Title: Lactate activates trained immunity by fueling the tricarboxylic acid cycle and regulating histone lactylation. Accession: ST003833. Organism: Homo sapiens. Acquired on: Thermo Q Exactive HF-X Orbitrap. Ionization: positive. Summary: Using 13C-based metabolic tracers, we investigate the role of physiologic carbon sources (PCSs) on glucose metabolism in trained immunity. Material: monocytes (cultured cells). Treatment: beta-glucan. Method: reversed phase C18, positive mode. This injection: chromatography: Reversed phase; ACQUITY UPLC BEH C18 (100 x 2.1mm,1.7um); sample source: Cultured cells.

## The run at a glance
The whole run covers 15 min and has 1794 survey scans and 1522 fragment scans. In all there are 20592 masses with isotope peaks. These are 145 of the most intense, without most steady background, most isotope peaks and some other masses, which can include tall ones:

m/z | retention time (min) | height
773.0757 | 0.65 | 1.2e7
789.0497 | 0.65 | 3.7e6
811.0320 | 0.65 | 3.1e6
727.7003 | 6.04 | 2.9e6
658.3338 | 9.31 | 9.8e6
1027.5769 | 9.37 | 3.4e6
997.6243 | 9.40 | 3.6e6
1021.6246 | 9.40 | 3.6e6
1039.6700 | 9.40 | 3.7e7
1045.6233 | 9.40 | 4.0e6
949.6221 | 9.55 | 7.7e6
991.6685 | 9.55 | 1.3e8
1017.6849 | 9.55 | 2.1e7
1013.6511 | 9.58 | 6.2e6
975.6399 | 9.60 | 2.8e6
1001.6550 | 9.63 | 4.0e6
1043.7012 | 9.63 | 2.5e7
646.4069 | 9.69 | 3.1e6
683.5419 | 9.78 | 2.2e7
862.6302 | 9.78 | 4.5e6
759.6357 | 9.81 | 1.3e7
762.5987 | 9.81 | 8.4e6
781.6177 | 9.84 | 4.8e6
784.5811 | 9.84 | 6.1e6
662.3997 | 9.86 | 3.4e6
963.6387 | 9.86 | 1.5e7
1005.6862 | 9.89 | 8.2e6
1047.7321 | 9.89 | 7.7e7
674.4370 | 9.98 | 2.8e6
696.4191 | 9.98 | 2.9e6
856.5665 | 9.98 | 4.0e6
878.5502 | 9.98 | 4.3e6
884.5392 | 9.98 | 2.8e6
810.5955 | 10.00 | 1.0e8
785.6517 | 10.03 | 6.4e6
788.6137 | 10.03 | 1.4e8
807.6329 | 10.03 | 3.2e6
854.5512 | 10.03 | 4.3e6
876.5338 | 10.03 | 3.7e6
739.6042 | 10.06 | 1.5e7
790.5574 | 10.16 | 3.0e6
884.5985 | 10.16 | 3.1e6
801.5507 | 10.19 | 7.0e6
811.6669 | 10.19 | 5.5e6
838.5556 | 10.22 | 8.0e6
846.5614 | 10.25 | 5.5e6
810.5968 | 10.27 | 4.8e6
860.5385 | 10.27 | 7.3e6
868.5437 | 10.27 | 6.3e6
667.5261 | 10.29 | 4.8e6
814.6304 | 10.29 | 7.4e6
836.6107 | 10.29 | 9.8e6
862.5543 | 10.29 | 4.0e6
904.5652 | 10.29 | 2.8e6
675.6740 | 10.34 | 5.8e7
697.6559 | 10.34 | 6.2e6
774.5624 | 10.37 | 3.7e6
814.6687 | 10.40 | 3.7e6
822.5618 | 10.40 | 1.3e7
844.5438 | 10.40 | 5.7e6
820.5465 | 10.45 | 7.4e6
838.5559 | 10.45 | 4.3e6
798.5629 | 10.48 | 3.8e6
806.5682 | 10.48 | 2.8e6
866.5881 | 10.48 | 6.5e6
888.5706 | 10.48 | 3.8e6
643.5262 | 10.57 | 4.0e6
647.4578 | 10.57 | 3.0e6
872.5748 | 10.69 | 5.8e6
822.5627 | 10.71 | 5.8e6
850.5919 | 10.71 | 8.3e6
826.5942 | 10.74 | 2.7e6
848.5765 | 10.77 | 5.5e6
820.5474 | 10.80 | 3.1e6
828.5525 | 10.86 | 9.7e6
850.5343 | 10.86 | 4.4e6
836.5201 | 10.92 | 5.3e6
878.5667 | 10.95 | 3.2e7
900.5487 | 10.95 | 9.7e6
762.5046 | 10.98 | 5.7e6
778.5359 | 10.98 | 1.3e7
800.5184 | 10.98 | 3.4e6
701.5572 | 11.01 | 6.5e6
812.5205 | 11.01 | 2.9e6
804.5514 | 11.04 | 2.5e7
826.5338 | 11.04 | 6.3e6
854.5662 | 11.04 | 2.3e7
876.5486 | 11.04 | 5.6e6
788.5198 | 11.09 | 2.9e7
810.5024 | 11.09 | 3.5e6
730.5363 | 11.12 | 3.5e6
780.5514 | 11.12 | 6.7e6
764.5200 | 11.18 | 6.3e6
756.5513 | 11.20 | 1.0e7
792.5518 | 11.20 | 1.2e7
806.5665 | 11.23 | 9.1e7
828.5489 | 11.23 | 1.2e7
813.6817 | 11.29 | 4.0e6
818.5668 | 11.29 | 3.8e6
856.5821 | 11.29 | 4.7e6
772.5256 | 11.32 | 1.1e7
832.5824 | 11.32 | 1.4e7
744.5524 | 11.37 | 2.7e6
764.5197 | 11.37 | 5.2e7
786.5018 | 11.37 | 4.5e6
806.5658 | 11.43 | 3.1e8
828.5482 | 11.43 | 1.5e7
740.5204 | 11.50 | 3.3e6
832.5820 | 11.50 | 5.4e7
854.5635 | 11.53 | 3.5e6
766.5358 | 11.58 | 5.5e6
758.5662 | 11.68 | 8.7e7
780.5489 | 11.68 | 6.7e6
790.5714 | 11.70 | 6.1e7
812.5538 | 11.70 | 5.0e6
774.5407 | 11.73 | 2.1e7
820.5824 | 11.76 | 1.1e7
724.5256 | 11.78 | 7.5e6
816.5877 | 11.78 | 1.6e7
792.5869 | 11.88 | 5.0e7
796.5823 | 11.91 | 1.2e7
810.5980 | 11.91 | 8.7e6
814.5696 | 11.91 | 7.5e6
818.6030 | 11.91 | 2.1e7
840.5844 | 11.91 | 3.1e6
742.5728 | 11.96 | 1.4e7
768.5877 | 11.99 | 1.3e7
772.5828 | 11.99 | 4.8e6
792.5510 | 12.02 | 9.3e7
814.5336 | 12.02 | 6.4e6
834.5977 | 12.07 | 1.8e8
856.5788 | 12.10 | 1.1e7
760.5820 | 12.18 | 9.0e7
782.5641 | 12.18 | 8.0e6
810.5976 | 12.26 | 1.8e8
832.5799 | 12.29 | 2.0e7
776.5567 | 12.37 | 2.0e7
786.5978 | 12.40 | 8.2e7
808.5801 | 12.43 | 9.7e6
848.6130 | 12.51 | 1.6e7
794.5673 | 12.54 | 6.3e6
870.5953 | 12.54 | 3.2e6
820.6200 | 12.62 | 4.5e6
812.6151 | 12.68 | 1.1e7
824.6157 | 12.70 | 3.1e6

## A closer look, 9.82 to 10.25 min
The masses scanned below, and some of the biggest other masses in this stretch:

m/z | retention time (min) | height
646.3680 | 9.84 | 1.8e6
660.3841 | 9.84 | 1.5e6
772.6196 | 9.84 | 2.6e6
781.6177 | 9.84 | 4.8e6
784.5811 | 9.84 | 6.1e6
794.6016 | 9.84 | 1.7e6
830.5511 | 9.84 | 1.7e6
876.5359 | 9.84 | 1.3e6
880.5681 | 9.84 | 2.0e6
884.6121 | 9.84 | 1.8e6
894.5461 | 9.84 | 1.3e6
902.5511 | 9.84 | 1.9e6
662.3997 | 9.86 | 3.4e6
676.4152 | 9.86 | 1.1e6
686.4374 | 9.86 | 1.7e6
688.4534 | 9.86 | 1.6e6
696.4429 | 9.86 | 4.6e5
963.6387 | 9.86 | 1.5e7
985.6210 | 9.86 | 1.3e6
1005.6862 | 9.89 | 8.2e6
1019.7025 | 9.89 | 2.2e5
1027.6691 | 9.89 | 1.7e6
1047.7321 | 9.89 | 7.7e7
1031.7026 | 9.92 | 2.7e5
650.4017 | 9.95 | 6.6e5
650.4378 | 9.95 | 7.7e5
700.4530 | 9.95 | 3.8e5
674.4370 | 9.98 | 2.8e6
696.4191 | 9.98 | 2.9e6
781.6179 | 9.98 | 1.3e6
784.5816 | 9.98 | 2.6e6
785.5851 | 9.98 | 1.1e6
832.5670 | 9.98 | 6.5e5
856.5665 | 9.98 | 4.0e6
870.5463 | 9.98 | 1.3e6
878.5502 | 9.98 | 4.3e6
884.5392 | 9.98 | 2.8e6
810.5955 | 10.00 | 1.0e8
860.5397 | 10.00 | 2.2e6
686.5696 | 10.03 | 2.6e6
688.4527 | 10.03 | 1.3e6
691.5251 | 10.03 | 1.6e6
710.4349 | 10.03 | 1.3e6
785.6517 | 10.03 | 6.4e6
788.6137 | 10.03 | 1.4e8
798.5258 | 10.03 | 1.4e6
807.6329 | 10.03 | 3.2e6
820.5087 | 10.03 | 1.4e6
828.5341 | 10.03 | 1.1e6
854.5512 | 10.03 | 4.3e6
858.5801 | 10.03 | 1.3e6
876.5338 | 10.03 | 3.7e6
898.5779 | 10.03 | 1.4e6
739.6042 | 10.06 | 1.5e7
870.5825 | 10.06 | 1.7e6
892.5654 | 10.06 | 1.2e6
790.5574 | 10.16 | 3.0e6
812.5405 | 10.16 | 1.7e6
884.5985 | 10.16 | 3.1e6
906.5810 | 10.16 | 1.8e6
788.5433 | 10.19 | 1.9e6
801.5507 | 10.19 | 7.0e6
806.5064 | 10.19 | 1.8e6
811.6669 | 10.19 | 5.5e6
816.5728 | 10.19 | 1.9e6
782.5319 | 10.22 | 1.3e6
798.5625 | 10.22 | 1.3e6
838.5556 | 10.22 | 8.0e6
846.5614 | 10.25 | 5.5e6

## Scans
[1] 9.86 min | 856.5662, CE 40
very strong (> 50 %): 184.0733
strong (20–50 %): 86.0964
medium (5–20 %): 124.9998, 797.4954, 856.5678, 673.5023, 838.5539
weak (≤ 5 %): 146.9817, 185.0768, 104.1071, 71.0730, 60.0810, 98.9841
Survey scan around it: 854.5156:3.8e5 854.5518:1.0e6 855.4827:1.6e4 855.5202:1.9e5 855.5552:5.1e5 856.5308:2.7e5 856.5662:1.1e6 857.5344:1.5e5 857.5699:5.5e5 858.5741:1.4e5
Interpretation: Precursor loses C3H9N to 797.4954. Small ions: 86.0964 C5H12N+.

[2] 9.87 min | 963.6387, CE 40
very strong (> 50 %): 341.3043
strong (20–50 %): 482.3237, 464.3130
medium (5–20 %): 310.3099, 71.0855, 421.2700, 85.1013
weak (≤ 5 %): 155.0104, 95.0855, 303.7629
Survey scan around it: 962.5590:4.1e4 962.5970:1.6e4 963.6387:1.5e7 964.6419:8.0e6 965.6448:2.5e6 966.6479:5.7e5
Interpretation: The ion is C46H97N2O14P2+. Confidence 0.96. Class: Glycerophospholipids.
Fragment ions:
71.0855 C5H11+
85.1013 C6H13+
95.0855 C7H11+
155.0104 C3H8O5P+
310.3099 C20H40NO+
341.3043 C21H41O3+
464.3130 C23H47NO6P+
482.3237 C23H49NO7P+

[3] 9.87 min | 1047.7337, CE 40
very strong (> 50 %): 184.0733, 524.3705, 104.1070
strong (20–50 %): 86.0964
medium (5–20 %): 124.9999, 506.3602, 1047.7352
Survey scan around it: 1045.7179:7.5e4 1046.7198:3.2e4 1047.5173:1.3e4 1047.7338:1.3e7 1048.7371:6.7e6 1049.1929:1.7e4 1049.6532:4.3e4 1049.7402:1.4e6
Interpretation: The ion is C52H109N2O14P2+. Confidence 0.99. Class: Glycerophospholipids.
Fragment ions:
86.0964 C5H12N+
104.1070 C5H14NO+
1047.7352 C52H109N2O14P2+ precursor

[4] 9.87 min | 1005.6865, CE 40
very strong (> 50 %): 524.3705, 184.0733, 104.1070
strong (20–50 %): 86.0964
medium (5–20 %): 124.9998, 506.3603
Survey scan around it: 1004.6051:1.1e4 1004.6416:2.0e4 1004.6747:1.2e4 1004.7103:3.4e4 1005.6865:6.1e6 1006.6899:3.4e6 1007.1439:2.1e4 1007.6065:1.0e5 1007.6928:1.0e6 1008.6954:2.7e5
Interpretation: Small ions: 104.1070 C5H14NO+, 86.0964 C5H12N+. Commonly read as 104.1070 (choline), though other structures fit.

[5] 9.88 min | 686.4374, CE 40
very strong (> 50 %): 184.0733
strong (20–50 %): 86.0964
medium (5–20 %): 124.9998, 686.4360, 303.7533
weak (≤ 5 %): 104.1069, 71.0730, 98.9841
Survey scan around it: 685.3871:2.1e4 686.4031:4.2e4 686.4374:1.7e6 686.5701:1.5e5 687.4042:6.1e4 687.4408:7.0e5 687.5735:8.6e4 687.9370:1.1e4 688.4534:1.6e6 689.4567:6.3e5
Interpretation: Tentative composition C36H65NO9P+. Confidence 0.63. Class: Glycerophospholipids.
Fragment ions:
86.0964 C5H12N+
686.4360 C36H65NO9P+ precursor

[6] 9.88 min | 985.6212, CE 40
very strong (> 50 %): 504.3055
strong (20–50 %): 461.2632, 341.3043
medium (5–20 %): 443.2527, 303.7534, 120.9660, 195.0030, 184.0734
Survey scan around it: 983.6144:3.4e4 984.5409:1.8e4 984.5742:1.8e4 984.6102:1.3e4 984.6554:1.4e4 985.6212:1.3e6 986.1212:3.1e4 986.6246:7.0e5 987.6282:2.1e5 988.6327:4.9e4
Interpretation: The ion is C46H96N2NaO14P2+. Confidence 0.97. Class: Glycerophospholipids.
Fragment ions:
504.3055 C23H48NNaO7P+

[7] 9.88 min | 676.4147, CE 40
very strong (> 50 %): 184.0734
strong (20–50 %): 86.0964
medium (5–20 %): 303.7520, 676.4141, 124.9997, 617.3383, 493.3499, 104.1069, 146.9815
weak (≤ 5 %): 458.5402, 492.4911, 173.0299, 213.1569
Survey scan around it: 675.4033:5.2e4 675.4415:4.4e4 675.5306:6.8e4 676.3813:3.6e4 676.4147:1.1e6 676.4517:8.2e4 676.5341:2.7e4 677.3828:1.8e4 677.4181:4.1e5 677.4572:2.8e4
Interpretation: Small ions: 104.1069 C5H14NO+, 86.0964 C5H12N+.

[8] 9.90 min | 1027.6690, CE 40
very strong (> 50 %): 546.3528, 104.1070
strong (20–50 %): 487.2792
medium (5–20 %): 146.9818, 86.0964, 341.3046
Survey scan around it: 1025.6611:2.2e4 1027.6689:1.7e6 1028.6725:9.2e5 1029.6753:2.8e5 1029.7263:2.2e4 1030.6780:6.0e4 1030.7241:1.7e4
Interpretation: Small ions: 104.1070 C5H14NO+, 86.0964 C5H12N+. Commonly read as 104.1070 (choline), though other structures fit.

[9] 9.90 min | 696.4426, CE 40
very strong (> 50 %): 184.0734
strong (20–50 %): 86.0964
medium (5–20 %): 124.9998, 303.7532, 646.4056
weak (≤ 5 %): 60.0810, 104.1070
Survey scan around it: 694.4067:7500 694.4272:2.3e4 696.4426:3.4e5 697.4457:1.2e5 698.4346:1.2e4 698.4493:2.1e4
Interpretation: Tentative formulas, best first: C34H67NO11P+ 0.74. If right, neutral C34H66NO11P, [M+H]+. If C34H67NO11P+: assigned product ions: 646.4056 C33H61NO9P+, 86.0964 C5H12N+, 60.0810 C3H10N+.

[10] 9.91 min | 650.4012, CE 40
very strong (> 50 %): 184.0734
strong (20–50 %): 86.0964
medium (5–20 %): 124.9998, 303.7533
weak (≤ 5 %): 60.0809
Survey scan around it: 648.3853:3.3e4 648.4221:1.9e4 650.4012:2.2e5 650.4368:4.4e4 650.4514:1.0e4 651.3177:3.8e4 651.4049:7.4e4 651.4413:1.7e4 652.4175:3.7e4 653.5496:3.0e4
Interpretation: [M]+ of PC 24:2;O2, C32H61NO10P. Confidence 0.95.
Fragment ions:
86.0964 C5H12N+

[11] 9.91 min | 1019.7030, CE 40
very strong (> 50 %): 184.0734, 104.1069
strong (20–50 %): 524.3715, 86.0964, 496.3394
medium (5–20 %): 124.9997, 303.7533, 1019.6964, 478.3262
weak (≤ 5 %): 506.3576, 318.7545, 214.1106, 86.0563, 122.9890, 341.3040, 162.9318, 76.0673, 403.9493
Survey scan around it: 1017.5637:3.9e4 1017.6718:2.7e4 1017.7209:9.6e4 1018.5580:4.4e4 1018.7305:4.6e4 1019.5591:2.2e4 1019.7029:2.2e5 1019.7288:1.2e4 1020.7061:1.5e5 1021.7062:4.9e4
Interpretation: Small ions: 104.1069 C5H14NO+, 86.0964 C5H12N+. Commonly read as 104.1069 (choline), though other structures fit.

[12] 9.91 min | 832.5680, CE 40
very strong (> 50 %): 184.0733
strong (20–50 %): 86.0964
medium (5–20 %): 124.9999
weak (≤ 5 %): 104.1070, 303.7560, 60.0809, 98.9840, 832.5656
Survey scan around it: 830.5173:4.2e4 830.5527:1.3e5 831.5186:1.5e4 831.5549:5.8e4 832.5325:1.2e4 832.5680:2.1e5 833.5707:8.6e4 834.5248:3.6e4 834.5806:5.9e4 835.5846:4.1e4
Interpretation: Tentative composition C44H83NO11P+. Confidence 0.72.
Fragment ions:
60.0809 C3H10N+
86.0964 C5H12N+
104.1070 C5H14NO+
832.5656 C44H83NO11P+ precursor

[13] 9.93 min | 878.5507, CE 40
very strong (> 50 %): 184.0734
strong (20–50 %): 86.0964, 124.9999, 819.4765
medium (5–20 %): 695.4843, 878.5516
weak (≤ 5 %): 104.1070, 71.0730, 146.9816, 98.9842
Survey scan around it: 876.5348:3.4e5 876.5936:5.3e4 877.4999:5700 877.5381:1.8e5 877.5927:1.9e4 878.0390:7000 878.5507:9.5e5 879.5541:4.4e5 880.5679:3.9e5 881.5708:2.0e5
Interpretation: Precursor loses C3H9N to 819.4765. Small ions: 86.0964 C5H12N+.

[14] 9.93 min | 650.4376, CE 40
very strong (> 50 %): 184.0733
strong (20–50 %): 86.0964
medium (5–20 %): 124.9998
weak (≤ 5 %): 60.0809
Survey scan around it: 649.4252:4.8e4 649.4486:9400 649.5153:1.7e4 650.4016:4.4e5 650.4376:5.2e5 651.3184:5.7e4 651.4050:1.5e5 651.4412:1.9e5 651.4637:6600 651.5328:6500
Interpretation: Probably PC 25:1;O, C33H65NO9P, as [M]+. Confidence 0.70.
Fragment ions:
86.0964 C5H12N+

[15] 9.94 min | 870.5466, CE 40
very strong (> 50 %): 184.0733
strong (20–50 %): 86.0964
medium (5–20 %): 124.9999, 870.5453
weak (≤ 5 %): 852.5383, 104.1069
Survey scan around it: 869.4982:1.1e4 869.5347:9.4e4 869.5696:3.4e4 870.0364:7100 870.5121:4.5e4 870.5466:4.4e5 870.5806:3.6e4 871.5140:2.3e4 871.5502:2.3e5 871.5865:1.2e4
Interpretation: Tentative composition C46H81NO12P+. Confidence 0.76. Class: Glycerophospholipids.
Candidates, with the chance of each:
CCCCCC(O)C=CC1C(=O)CC(O)C1CCCCCCC(=O)OC(COC(=O)CCCCCCCCc1oc(CCC)c(C)c1C)COP(=O)(O)OCC[N+](C)(C)C as [M+H]+, p=0.15
CCCCCC(O)C=CC1C(=O)CC(O)C1CCCCCCC(=O)OCC(COP(=O)(O)OCC[N+](C)(C)C)OC(=O)CCCCCCCCc1oc(CCC)c(C)c1C as [M+H]+, p=0.08
CCC=CCC(C=CC1C2CC(OO2)C1CC=CCCCC(=O)OC(COC(=O)CCCCCCCC=CCCCCCCCC)COP(=O)([O-])OCC[N+](C)(C)C)OO as [M+H]+, p=0.03
not listed, p=0.74
Fragment ions:
86.0964 C5H12N+
870.5453 C46H81NO12P+ precursor

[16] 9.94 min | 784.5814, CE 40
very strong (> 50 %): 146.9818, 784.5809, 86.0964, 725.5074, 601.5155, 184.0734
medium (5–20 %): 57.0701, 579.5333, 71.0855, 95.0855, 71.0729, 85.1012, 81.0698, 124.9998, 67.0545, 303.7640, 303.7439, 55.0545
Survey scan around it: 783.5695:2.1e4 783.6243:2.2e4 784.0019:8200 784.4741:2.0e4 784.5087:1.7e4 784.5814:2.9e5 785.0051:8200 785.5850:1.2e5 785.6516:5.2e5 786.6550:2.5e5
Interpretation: C42H84NO8P, [M+Na]+: PC 34:0 or an isomer (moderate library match).
Fragment ions:
81.0698 C6H9+
86.0964 C5H12N+
95.0855 C7H11+
146.9818 C2H5NaO4P+
601.5155 C37H70NaO4+
725.5074 C39H75NaO8P+
784.5809 C42H84NNaO8P+ precursor

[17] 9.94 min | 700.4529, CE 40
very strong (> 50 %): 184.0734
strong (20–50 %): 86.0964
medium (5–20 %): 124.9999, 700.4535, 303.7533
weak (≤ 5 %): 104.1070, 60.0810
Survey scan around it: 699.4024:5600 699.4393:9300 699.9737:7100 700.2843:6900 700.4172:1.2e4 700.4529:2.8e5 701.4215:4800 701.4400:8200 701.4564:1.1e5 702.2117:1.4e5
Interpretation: Small ions: 86.0964 C5H12N+. Tentative formulas, best first: C37H67NO9P+ 0.82. If right, neutral C37H66NO9P, [M+H]+.

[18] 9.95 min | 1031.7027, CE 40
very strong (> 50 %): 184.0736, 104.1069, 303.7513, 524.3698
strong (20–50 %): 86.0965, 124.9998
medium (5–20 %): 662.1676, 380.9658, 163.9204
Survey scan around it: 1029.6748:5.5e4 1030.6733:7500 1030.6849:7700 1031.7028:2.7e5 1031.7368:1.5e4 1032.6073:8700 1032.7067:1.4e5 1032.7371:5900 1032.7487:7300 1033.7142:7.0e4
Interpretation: Small ions: 104.1069 C5H14NO+, 86.0965 C5H12N+. Commonly read as 104.1069 (choline), though other structures fit.

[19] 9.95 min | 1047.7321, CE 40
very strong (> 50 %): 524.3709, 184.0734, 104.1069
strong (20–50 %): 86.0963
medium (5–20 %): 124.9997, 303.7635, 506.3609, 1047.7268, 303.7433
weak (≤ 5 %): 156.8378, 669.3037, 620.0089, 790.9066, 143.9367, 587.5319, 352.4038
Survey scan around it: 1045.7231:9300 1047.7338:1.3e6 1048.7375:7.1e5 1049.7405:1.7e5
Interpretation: The ion is C52H109N2O14P2+. Confidence 0.99.
Fragment ions:
86.0963 C5H12N+
104.1069 C5H14NO+
1047.7268 C52H109N2O14P2+ precursor

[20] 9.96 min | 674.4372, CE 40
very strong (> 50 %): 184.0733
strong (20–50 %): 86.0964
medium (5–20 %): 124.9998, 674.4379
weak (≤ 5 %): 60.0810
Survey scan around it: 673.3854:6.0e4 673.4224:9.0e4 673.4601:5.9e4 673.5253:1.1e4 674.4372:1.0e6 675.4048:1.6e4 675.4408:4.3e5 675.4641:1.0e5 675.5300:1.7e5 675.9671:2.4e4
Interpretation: Tentative composition C35H65NO9P+. Confidence 0.90.
Fragment ions:
60.0810 C3H10N+
86.0964 C5H12N+
674.4379 C35H65NO9P+ precursor

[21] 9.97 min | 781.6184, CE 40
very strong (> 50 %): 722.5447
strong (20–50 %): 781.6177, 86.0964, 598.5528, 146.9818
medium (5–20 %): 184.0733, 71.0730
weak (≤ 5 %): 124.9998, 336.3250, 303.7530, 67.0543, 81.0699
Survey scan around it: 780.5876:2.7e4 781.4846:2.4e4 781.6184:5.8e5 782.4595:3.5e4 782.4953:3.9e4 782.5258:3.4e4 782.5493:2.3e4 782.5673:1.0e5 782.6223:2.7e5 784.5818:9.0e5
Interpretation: C43H87N2NaO6P+; most likely C43H87N2O6P as [M+Na]+. No structure assigned. Confidence 0.94.
Fragment ions:
86.0964 C5H12N+
146.9818 C2H5NaO4P+
722.5447 C40H78NNaO6P+
781.6177 C43H87N2NaO6P+ precursor

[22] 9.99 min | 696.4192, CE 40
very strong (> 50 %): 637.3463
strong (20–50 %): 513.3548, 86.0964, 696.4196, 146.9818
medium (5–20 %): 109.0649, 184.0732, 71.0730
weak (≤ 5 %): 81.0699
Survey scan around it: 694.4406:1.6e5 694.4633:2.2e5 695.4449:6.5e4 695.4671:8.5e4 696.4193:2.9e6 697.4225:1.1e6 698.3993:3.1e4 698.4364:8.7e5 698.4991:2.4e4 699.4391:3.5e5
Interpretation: Tentative composition C35H64NNaO9P+.
Fragment ions:
86.0964 C5H12N+
109.0649 C7H9O+
146.9818 C2H5NaO4P+
637.3463 C32H55NaO9P+
696.4196 C35H64NNaO9P+ precursor

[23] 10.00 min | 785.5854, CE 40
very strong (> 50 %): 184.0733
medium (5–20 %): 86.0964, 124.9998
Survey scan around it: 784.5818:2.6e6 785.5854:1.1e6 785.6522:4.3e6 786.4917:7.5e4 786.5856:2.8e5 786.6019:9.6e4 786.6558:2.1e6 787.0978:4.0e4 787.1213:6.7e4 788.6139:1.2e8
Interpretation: The ion is C42H84NNaO8P+. What was isolated is the M+1 isotope of that ion. Confidence 0.93. The spectrum may be mixed.

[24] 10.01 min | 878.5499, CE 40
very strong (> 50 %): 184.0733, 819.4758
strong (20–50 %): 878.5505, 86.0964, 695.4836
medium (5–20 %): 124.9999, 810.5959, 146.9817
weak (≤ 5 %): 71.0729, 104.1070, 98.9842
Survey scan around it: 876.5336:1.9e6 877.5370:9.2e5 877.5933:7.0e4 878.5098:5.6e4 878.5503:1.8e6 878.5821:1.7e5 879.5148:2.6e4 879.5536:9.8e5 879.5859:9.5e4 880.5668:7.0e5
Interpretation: Tentative composition C46H82NNaO11P+. Confidence 0.54.
Fragment ions:
86.0964 C5H12N+
146.9817 C2H5NaO4P+
819.4758 C43H73NaO11P+
878.5505 C46H82NNaO11P+ precursor

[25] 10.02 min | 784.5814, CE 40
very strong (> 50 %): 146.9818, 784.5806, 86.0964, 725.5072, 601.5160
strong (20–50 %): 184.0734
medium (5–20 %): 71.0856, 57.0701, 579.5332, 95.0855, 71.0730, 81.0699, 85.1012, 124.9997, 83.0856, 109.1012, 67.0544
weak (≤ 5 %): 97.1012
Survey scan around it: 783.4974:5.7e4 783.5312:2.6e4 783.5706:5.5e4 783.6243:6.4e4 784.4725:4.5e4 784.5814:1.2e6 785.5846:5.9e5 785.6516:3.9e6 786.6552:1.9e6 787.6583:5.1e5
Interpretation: Tentative: PC 34:0 (C42H84NO8P, [M+Na]+).
Fragment ions:
71.0856 C5H11+
81.0699 C6H9+
83.0856 C6H11+
85.1012 C6H13+
86.0964 C5H12N+
95.0855 C7H11+
97.1012 C7H13+
109.1012 C8H13+
146.9818 C2H5NaO4P+
784.5806 C42H84NNaO8P+ precursor

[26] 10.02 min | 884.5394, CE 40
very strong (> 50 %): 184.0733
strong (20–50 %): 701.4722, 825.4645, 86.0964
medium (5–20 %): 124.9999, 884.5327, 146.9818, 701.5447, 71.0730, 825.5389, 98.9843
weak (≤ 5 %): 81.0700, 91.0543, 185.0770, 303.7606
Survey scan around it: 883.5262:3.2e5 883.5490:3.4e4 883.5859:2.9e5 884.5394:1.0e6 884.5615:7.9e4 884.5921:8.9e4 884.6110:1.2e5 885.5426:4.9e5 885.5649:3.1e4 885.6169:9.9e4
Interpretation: Tentative composition C48H80NNaO10P+. Confidence 0.57.
Fragment ions:
81.0700 C6H9+
86.0964 C5H12N+
91.0543 C7H7+
146.9818 C2H5NaO4P+
825.4645 C45H71NaO10P+
825.5389 C47H79NaO8P+
884.5327 C48H80NNaO10P+ precursor

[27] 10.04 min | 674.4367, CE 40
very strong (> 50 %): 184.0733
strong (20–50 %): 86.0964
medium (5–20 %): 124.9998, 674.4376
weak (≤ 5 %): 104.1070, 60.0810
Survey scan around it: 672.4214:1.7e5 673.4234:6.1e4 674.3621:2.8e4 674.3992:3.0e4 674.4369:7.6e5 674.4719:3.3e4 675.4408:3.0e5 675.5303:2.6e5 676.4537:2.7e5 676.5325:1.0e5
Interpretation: Tentative composition C35H65NO9P+. Confidence 0.90.
Fragment ions:
60.0810 C3H10N+
86.0964 C5H12N+
104.1070 C5H14NO+
674.4376 C35H65NO9P+ precursor

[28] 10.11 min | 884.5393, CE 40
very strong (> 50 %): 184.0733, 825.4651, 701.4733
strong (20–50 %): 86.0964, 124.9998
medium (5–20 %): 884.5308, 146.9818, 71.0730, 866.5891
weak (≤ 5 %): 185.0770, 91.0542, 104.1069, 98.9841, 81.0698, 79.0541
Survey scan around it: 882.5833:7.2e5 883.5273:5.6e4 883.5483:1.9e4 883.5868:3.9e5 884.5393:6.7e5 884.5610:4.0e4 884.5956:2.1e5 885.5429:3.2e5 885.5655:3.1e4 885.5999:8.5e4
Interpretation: Tentative composition C48H80NNaO10P+. Confidence 0.57.
Fragment ions:
86.0964 C5H12N+
91.0542 C7H7+
146.9818 C2H5NaO4P+
825.4651 C45H71NaO10P+
884.5308 C48H80NNaO10P+ precursor

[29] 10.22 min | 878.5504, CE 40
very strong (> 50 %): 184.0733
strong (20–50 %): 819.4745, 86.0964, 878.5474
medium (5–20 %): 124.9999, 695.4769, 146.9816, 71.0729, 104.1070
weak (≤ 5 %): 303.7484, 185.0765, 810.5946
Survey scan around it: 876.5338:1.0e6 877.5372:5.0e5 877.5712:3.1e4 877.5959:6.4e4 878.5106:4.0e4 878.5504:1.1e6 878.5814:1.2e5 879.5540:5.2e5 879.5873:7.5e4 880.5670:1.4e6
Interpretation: Small ions: 104.1070 C5H14NO+, 86.0964 C5H12N+.

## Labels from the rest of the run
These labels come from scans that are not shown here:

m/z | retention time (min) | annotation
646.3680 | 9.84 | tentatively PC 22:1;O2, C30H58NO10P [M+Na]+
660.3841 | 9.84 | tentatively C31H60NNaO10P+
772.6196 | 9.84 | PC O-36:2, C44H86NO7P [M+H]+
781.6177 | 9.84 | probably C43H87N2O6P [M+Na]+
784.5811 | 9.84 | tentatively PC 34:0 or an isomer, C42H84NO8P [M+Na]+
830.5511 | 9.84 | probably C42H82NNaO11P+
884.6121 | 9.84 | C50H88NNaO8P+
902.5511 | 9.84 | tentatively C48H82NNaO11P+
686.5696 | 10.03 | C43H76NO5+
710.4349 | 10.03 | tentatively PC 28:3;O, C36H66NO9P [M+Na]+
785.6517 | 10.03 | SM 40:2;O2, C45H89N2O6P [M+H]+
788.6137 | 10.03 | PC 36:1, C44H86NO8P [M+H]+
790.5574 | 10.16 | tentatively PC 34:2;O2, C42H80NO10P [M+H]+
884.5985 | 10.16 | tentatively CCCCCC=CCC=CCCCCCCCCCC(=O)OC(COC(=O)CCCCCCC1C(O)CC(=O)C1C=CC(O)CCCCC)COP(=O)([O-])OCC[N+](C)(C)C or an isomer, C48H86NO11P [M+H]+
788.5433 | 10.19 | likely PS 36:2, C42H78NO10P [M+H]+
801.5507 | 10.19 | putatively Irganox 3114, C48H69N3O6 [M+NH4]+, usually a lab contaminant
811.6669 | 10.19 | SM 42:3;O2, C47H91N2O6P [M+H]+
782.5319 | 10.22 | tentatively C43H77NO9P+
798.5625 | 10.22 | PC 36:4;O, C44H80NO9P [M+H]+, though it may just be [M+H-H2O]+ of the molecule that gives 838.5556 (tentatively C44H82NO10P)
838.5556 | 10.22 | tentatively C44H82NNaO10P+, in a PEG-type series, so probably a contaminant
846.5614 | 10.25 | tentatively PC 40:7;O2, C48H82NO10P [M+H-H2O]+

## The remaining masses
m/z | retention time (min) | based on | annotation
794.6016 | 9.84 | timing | probably [M+Na]+ of the molecule that gives 772.6196 (PC O-36:2)
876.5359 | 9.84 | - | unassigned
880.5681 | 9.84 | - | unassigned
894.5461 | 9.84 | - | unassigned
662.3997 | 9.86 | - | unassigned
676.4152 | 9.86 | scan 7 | unassigned
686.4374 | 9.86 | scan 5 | tentatively C36H65NO9P+
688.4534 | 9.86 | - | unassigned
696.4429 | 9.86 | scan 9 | unassigned
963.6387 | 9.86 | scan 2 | C46H97N2O14P2+
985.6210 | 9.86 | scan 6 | C46H96N2NaO14P2+
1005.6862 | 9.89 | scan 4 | unassigned
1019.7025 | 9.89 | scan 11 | unassigned
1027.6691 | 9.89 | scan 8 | unassigned
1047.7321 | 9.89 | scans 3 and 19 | C52H109N2O14P2+
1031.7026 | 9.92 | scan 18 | unassigned
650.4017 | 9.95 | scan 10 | PC 24:2;O2, C32H61NO10P [M]+
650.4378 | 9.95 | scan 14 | likely PC 25:1;O, C33H65NO9P [M]+
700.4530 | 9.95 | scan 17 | unassigned
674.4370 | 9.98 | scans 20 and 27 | tentatively C35H65NO9P+
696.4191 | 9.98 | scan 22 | tentatively C35H64NNaO9P+
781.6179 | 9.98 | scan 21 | probably C43H87N2O6P [M+Na]+
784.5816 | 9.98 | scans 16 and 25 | tentatively PC 34:0 or an isomer, C42H84NO8P [M+Na]+
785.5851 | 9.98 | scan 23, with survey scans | probably an isotope peak of 784.5816
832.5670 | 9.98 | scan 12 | tentatively C44H83NO11P+, which with 854.5512 and 876.5338 fits [M+H]+ of C44H82NO11P
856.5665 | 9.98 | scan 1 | unassigned
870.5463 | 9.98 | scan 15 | tentatively C46H81NO12P+
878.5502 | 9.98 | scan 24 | tentatively C46H82NNaO11P+
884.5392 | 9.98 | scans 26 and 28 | tentatively C48H80NNaO10P+
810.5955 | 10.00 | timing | probably [M+Na]+ of the molecule that gives 788.6137 (PC 36:1)
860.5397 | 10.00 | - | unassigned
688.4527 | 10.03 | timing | probably [M+H]+ of the molecule that gives 710.4349 (tentatively PC 28:3;O)
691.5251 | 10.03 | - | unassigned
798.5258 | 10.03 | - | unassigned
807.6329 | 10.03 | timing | probably [M+Na]+ of the molecule that gives 785.6517 (SM 40:2;O2)
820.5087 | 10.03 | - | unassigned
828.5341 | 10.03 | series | probably an ethoxylated polymer, in a series with steps of C2H4O
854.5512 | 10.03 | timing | probably [M+Na]+ of the molecule that gives 832.5670 (tentatively C44H82NO11P)
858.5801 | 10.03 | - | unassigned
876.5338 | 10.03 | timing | probably [M+2Na-H]+ of the molecule that gives 832.5670 (tentatively C44H82NO11P)
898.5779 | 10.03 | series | probably an ethoxylated polymer, in a series with steps of C2H4O
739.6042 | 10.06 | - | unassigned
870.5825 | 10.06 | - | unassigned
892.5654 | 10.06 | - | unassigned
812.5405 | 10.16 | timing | probably [M+Na]+ of the molecule that gives 790.5574 (tentatively PC 34:2;O2)
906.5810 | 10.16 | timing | probably [M+Na]+ of the molecule that gives 884.5985 (C48H86NO11P)
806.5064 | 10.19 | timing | probably [M+Na]+ of the molecule that gives 801.5507 (putatively Irganox 3114), usually a lab contaminant
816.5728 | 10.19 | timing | probably [M+H]+ of the molecule that gives 838.5556 (tentatively C44H82NO10P), in a PEG-type series, so probably a contaminant

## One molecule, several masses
- At 9.84 min, 2 masses probably come from one molecule, PC O-36:2 (C44H86NO7P): 772.6196 [M+H]+ and 794.6016 [M+Na]+.
- At 9.98 min, 3 masses probably come from one molecule, C44H82NO11P: 832.5670 [M+H]+, 854.5512 [M+Na]+ and 876.5338 [M+2Na-H]+.
- At 10.03 min, 2 masses probably come from one molecule, PC 36:1 (C44H86NO8P): 788.6137 [M+H]+ and 810.5955 [M+Na]+.
- At 10.03 min, 2 masses probably come from one molecule, SM 40:2;O2 (C45H89N2O6P): 785.6517 [M+H]+ and 807.6329 [M+Na]+.
- At 10.03 min, 2 masses probably come from one molecule, tentatively PC 28:3;O (C36H66NO9P): 710.4349 [M+Na]+ and 688.4527 [M+H]+.
- At 10.16 min, 2 masses probably come from one molecule, tentatively CCCCCC=CCC=CCCCCCCCCCC(=O)OC(COC(=O)CCCCCCC1C(O)CC(=O)C1C=CC(O)CCCCC)COP(=O)([O-])OCC[N+](C)(C)C or an isomer (C48H86NO11P): 884.5985 [M+H]+ and 906.5810 [M+Na]+.
- At 10.16 min, 2 masses probably come from one molecule, tentatively PC 34:2;O2 (C42H80NO10P): 790.5574 [M+H]+ and 812.5405 [M+Na]+.
- At 10.19 min, 2 masses probably come from one molecule, putatively Irganox 3114 (C48H69N3O6), usually a lab contaminant: 801.5507 [M+NH4]+ and 806.5064 [M+Na]+.
- At 10.22 min, 2 masses probably come from one molecule, C44H82NO10P, in a PEG-type series, so probably a contaminant: 838.5556 [M+Na]+ and 816.5728 [M+H]+.